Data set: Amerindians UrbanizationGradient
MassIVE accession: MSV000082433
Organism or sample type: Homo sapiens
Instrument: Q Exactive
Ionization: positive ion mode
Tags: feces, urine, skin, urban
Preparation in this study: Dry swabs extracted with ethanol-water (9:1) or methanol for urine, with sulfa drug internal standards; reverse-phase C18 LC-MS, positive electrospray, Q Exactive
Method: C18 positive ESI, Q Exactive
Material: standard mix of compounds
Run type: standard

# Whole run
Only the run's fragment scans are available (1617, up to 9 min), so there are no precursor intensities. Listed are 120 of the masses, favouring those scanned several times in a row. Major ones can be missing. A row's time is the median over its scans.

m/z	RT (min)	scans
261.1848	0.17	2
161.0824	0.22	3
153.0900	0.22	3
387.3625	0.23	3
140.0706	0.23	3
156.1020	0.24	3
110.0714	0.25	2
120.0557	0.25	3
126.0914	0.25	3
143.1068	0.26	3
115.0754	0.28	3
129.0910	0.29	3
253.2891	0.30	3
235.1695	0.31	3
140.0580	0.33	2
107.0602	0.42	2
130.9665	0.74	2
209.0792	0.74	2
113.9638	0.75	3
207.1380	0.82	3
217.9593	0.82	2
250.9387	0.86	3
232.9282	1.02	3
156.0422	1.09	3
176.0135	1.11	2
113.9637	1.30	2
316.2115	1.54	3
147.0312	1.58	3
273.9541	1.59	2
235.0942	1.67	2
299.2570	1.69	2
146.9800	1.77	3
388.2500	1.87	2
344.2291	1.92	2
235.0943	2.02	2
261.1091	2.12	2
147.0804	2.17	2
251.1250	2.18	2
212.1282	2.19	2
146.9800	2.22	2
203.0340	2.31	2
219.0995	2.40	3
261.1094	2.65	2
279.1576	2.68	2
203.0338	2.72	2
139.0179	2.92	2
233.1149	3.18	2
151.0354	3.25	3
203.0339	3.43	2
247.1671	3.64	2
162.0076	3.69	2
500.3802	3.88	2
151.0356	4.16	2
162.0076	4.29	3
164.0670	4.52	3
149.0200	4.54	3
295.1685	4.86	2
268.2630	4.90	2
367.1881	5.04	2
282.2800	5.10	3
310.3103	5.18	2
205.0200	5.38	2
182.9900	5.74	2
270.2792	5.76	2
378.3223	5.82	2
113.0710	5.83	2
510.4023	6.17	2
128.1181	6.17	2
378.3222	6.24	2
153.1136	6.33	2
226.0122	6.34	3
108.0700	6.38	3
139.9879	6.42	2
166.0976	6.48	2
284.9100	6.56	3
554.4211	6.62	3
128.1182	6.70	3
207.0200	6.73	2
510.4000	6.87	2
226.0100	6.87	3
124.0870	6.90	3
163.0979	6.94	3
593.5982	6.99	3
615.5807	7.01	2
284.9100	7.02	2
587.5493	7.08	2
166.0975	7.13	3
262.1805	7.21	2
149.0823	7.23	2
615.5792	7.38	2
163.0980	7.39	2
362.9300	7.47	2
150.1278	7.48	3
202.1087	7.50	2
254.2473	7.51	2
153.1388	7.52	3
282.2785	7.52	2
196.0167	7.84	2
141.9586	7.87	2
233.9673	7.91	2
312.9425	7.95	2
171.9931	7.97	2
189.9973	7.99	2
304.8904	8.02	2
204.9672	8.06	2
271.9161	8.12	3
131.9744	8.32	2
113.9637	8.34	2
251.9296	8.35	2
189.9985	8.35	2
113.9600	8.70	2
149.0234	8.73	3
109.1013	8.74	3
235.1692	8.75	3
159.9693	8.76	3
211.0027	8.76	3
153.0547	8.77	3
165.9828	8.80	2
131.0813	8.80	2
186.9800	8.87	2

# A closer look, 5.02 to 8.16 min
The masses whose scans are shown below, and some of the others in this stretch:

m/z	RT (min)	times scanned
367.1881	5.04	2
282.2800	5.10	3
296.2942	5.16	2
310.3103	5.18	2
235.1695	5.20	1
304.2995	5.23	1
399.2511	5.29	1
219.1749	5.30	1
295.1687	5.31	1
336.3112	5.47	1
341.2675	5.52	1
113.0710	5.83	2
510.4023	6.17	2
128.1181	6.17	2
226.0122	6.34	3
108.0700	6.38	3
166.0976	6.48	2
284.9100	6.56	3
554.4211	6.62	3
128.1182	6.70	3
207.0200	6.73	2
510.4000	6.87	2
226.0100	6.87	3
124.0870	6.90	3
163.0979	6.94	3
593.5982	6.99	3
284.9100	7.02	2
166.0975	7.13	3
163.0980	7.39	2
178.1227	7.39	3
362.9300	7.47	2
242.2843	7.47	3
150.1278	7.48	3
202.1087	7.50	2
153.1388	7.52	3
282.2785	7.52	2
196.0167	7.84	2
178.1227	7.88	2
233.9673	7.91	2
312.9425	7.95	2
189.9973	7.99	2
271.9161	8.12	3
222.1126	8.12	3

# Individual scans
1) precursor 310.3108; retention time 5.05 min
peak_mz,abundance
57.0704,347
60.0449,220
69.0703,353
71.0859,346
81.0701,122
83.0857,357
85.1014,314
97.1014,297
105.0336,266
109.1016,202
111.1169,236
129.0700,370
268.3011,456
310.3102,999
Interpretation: Likely formula C20H39NO ([M+H]+, ion C20H40NO+). Confidence 0.72.
Peaks: 57.0704 C4H9+ | 60.0449 C2H6NO+ | 69.0703 C5H9+ | 71.0859 C5H11+ | 81.0701 C6H9+ | 83.0857 C6H11+ | 85.1014 C6H13+ | 97.1014 C7H13+ | 109.1016 C8H13+ | 111.1169 C8H15+ loss of C12H25NO | 268.3011 C18H38N+ loss of C2H2O | 310.3102 precursor
Candidates for C20H39NO [M+H]+, with the chance of each: N-octadec-1-enylacetamide, CCCCCCCCCCCCCCCCC=CNC(C)=O 0.14 | other 0.86

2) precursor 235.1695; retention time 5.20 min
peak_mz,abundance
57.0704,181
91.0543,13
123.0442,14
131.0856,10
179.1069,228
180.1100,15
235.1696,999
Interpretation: Composition C15H23O2+; not identified further. Confidence 1.00.
Peaks: 57.0704 C4H9+ loss of C11H14O2 | 91.0543 C7H7+ loss of C8H16O2 | 123.0442 C7H7O2+ loss of C8H16 | 131.0856 C10H11+ loss of C5H12O2 | 179.1069 C11H15O2+ loss of C4H8 | 235.1696 precursor

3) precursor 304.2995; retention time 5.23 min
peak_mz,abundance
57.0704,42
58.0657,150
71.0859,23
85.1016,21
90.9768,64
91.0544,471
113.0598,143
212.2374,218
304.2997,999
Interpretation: Benzododecinium, CCCCCCCCCCCC[N+](C)(C)Cc1ccccc1 or a close isomer (C21H38N, [M]+). Confidence 0.97. Likely class: Benzene and substituted derivatives.
Peaks: 57.0704 C4H9+ | 58.0657 C3H8N+ | 71.0859 C5H11+ | 85.1016 C6H13+ | 91.0544 C7H7+ | 212.2374 C14H30N+ loss of C7H8 | 304.2997 precursor

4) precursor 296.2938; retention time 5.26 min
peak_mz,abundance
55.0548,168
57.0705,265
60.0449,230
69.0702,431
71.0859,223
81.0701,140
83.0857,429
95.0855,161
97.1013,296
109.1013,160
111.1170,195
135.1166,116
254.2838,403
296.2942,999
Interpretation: Composition C19H38NO+; not identified further. Confidence 0.98.
Peaks: 55.0548 C4H7+ | 57.0705 C4H9+ | 60.0449 C2H6NO+ | 69.0702 C5H9+ | 71.0859 C5H11+ | 81.0701 C6H9+ | 83.0857 C6H11+ | 95.0855 C7H11+ | 97.1013 C7H13+ loss of C12H25NO | 109.1013 C8H13+ loss of C11H25NO | 111.1170 C8H15+ loss of C11H23NO | 135.1166 C10H15+ | 254.2838 C17H36N+ loss of C2H2O | 296.2942 precursor

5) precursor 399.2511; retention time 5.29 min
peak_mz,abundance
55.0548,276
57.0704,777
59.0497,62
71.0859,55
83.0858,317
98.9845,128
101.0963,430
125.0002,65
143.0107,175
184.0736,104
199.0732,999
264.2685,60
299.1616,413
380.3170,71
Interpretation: [M+H]+ of C18H39O7P: Tri(butoxyethyl)phosphate, CCCCOCCOP(=O)(OCCOCCCC)OCCOCCCC. Confidence 0.96. Likely class: Organic phosphoric acids and derivatives.
Peaks: 55.0548 C4H7+ | 57.0704 C4H9+ (piece *CCCC) | 59.0497 C3H7O+ | 71.0859 C5H11+ | 83.0858 C6H11+ | 98.9845 H4O4P+ | 101.0963 C6H13O+ (piece *CCOCCCC) | 125.0002 C2H6O4P+ | 143.0107 C2H8O5P+ | 199.0732 C6H16O5P+ | 299.1616 C12H28O6P+ (piece *OP(=O)(OCCOCCCC)OCCOCCCC)
Candidates for C18H39O7P [M+H]+, with the chance of each: Tri(butoxyethyl)phosphate, CCCCOCCOP(=O)(OCCOCCCC)OCCOCCCC 0.96 | other 0.04

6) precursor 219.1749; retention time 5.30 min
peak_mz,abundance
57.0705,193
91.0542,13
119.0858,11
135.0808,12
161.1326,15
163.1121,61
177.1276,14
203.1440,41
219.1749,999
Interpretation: Composition C15H23O+; not identified further. Confidence 1.00.
Peaks: 57.0705 C4H9+ loss of C11H14O | 91.0542 C7H7+ loss of C8H16O | 119.0858 C9H11+ loss of C6H12O | 135.0808 C9H11O+ loss of C6H12 | 161.1326 C12H17+ loss of C3H6O | 163.1121 C11H15O+ loss of C4H8 | 177.1276 C12H17O+ loss of C3H6 | 203.1440 C14H19O+ loss of CH4 | 219.1749 precursor

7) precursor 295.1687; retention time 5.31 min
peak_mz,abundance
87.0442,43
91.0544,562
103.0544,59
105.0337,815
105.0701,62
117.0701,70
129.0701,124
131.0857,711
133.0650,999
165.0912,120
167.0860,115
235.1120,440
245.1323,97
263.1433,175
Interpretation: Likely formula C20H22O2 ([M+H]+, ion C20H23O2+). Confidence 0.92.
Peaks: 87.0442 C4H7O2+ | 91.0544 C7H7+ | 103.0544 C8H7+ loss of C12H16O2 | 105.0337 C7H5O+ loss of C13H18O | 105.0701 C8H9+ loss of C12H14O2 | 117.0701 C9H9+ loss of C11H14O2 | 129.0701 C10H9+ loss of C10H14O2 | 131.0857 C10H11+ loss of C10H12O2 | 133.0650 C9H9O+ loss of C11H14O | 165.0912 C10H13O2+ loss of C10H10 | 167.0860 C13H11+ loss of C7H12O2 | 235.1120 C17H15O+ loss of C3H8O | 245.1323 C19H17+ | 263.1433 C19H19O+ loss of CH4O

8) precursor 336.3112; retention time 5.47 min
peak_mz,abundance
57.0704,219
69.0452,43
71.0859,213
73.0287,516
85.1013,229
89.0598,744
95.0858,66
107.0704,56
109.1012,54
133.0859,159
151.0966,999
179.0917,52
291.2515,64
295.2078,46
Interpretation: Likely Triethylene Glycol Monododecyl Ether, CCCCCCCCCCCCOCCOCCOCCO or a close isomer (C18H38O4, [M+NH4]+). Confidence 0.76. Likely class: Organooxygen compounds.
Peaks: 57.0704 C4H9+ | 71.0859 C5H11+ | 73.0287 C3H5O2+ | 85.1013 C6H13+ | 95.0858 C7H11+ | 107.0704 C4H11O3+ | 109.1012 C8H13+ | 151.0966 C6H15O4+ loss of C12H27N

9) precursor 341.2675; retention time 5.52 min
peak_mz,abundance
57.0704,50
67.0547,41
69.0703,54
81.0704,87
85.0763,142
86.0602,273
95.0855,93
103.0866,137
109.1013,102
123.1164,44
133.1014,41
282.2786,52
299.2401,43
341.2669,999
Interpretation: Comes out with scan 8, and the two masses fit one molecule, C18H38O4, as [M+NH4]+ there and [M+Na]+ here. Going by this scan only: Tentative composition C20H37O4+. A better scan would help confirm this. Confidence 0.90.
Peaks: 57.0704 C4H9+ | 67.0547 C5H7+ | 69.0703 C5H9+ | 81.0704 C6H9+ | 95.0855 C7H11+ | 109.1013 C8H13+ | 123.1164 C9H15+ | 133.1014 C10H13+ | 341.2669 precursor

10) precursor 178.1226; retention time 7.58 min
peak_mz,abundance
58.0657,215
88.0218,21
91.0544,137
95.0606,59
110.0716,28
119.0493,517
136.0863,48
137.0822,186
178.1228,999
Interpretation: Composition C11H16NO+; not identified further. Confidence 1.00.
Peaks: 58.0657 C3H8N+ loss of C8H8O | 91.0544 C7H7+ loss of C4H9NO | 119.0493 C8H7O+ loss of C3H9N | 178.1228 precursor
Candidates for C11H16NO [M]+, with the chance of each: trimethyl(phenacyl)azanium, C[N+](C)(C)CC(=O)c1ccccc1 0.45 | (4-formylphenyl)methyl-trimethylazanium, C[N+](C)(C)Cc1ccc(C=O)cc1 0.07 | trimethyl-(2-oxo-1-phenylethyl)azanium, C[N+](C)(C)C(C=O)c1ccccc1 0.04 | other 0.44

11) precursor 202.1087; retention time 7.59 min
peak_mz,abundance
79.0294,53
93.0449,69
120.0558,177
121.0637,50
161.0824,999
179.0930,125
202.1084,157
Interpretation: Composition C10H12N5+; not identified further. Confidence 1.00.
Peaks: 79.0294 C4H3N2+ loss of C6H9N3 | 93.0449 C5H5N2+ loss of C5H7N3 | 120.0558 C6H6N3+ loss of C4H6N2 | 161.0824 C8H9N4+ loss of C2H3N | 202.1084 precursor

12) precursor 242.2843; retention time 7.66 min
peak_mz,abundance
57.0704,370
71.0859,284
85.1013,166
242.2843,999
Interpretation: Composition C16H36N+; not identified further. Confidence 1.00. Likely class: Organonitrogen compounds.
Peaks: 57.0704 C4H9+ loss of C12H27N | 71.0859 C5H11+ loss of C11H25N | 85.1013 C6H13+ loss of C10H23N | 242.2843 precursor

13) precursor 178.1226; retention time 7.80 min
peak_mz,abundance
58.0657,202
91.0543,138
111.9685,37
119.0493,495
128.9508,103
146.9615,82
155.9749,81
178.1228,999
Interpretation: Composition C11H16NO+; not identified further. Confidence 1.00.
Peaks: 58.0657 C3H8N+ loss of C8H8O | 91.0543 C7H7+ loss of C4H9NO | 119.0493 C8H7O+ loss of C3H9N | 178.1228 precursor
Candidates for C11H16NO [M]+, with the chance of each: (2-formylphenyl)methyl-trimethylazanium, C[N+](C)(C)Cc1ccccc1C=O 0.28 | trimethyl(phenacyl)azanium, C[N+](C)(C)CC(=O)c1ccccc1 0.17 | (3-formylphenyl)methyl-trimethylazanium, C[N+](C)(C)Cc1cccc(C=O)c1 0.11 | (4-formylphenyl)methyl-trimethylazanium, C[N+](C)(C)Cc1ccc(C=O)cc1 0.07 | other 0.37

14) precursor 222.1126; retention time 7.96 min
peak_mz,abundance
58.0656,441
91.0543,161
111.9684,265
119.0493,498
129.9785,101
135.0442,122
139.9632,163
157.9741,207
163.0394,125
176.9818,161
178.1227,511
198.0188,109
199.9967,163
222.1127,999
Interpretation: Composition C12H16NO3+; not identified further. Confidence 1.00.
Peaks: 58.0656 C3H8N+ loss of C9H8O3 | 91.0543 C7H7+ loss of C5H9NO3 | 119.0493 C8H7O+ loss of C4H9NO2 | 135.0442 C8H7O2+ loss of C4H9NO | 163.0394 C9H7O3+ loss of C3H9N | 178.1227 C11H16NO+ loss of CO2 | 222.1127 precursor
Candidates for C12H16NO3 [M]+, with the chance of each: C[N+](C)(C)CC(=O)c1ccc(C(=O)O)cc1 (in silico) 0.10 | C[N+](C)(C)C(C(=O)O)C(=O)c1ccccc1 (in silico) 0.10 | other 0.80

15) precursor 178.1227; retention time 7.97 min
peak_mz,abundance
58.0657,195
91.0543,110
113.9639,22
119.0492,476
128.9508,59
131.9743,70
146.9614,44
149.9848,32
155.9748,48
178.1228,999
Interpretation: Composition C11H16NO+; not identified further. Possibly formed in the source. Confidence 0.99.
Peaks: 58.0657 C3H8N+ loss of C8H8O | 91.0543 C7H7+ loss of C4H9NO | 119.0492 C8H7O+ loss of C3H9N | 178.1228 precursor

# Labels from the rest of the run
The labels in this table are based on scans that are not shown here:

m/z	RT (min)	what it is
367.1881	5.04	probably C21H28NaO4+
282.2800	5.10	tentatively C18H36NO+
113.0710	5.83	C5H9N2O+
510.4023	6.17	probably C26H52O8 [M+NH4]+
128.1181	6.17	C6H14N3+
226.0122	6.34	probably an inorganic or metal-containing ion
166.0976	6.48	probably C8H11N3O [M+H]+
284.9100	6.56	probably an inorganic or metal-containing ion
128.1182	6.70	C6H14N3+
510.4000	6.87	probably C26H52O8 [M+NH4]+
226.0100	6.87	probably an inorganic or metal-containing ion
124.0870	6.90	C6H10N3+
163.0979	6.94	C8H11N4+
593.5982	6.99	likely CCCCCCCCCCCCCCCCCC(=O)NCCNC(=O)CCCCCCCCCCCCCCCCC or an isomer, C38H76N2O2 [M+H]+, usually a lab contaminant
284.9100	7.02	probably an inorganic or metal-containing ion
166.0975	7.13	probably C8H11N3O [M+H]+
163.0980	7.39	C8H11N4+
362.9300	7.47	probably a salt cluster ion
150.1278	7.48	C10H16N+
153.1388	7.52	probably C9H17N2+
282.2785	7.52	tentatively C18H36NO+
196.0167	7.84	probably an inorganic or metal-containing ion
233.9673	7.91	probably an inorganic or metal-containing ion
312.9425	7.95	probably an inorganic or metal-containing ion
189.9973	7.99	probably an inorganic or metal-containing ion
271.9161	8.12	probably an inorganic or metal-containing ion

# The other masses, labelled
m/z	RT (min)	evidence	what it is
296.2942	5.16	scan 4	C19H38NO+
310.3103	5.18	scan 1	probably C20H39NO [M+H]+
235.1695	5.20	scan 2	C15H23O2+
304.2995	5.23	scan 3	Benzododecinium or an isomer, C21H38N [M]+, usually a lab contaminant
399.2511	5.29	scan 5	Tri(butoxyethyl)phosphate, C18H39O7P [M+H]+, usually a lab contaminant
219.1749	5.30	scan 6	C15H23O+
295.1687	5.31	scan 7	probably C20H22O2 [M+H]+
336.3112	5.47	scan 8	likely Triethylene Glycol Monododecyl Ether or an isomer, C18H38O4 [M+NH4]+, usually a lab contaminant
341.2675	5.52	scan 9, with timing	tentatively C20H37O4+, though it may just be [M+Na]+ of the molecule that gives 336.3112 (likely Triethylene Glycol Monododecyl Ether or an isomer), usually a lab contaminant
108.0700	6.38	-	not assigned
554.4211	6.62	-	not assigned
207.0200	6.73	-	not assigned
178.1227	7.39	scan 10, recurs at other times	C11H16NO+ (perhaps background, or a peak's tail)
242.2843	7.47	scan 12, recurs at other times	C16H36N+ (perhaps background, or a peak's tail)
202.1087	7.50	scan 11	C10H12N5+
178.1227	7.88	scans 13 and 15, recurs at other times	C11H16NO+ (perhaps background, or a peak's tail)
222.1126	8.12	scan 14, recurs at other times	C12H16NO3+ (perhaps background, or a peak's tail)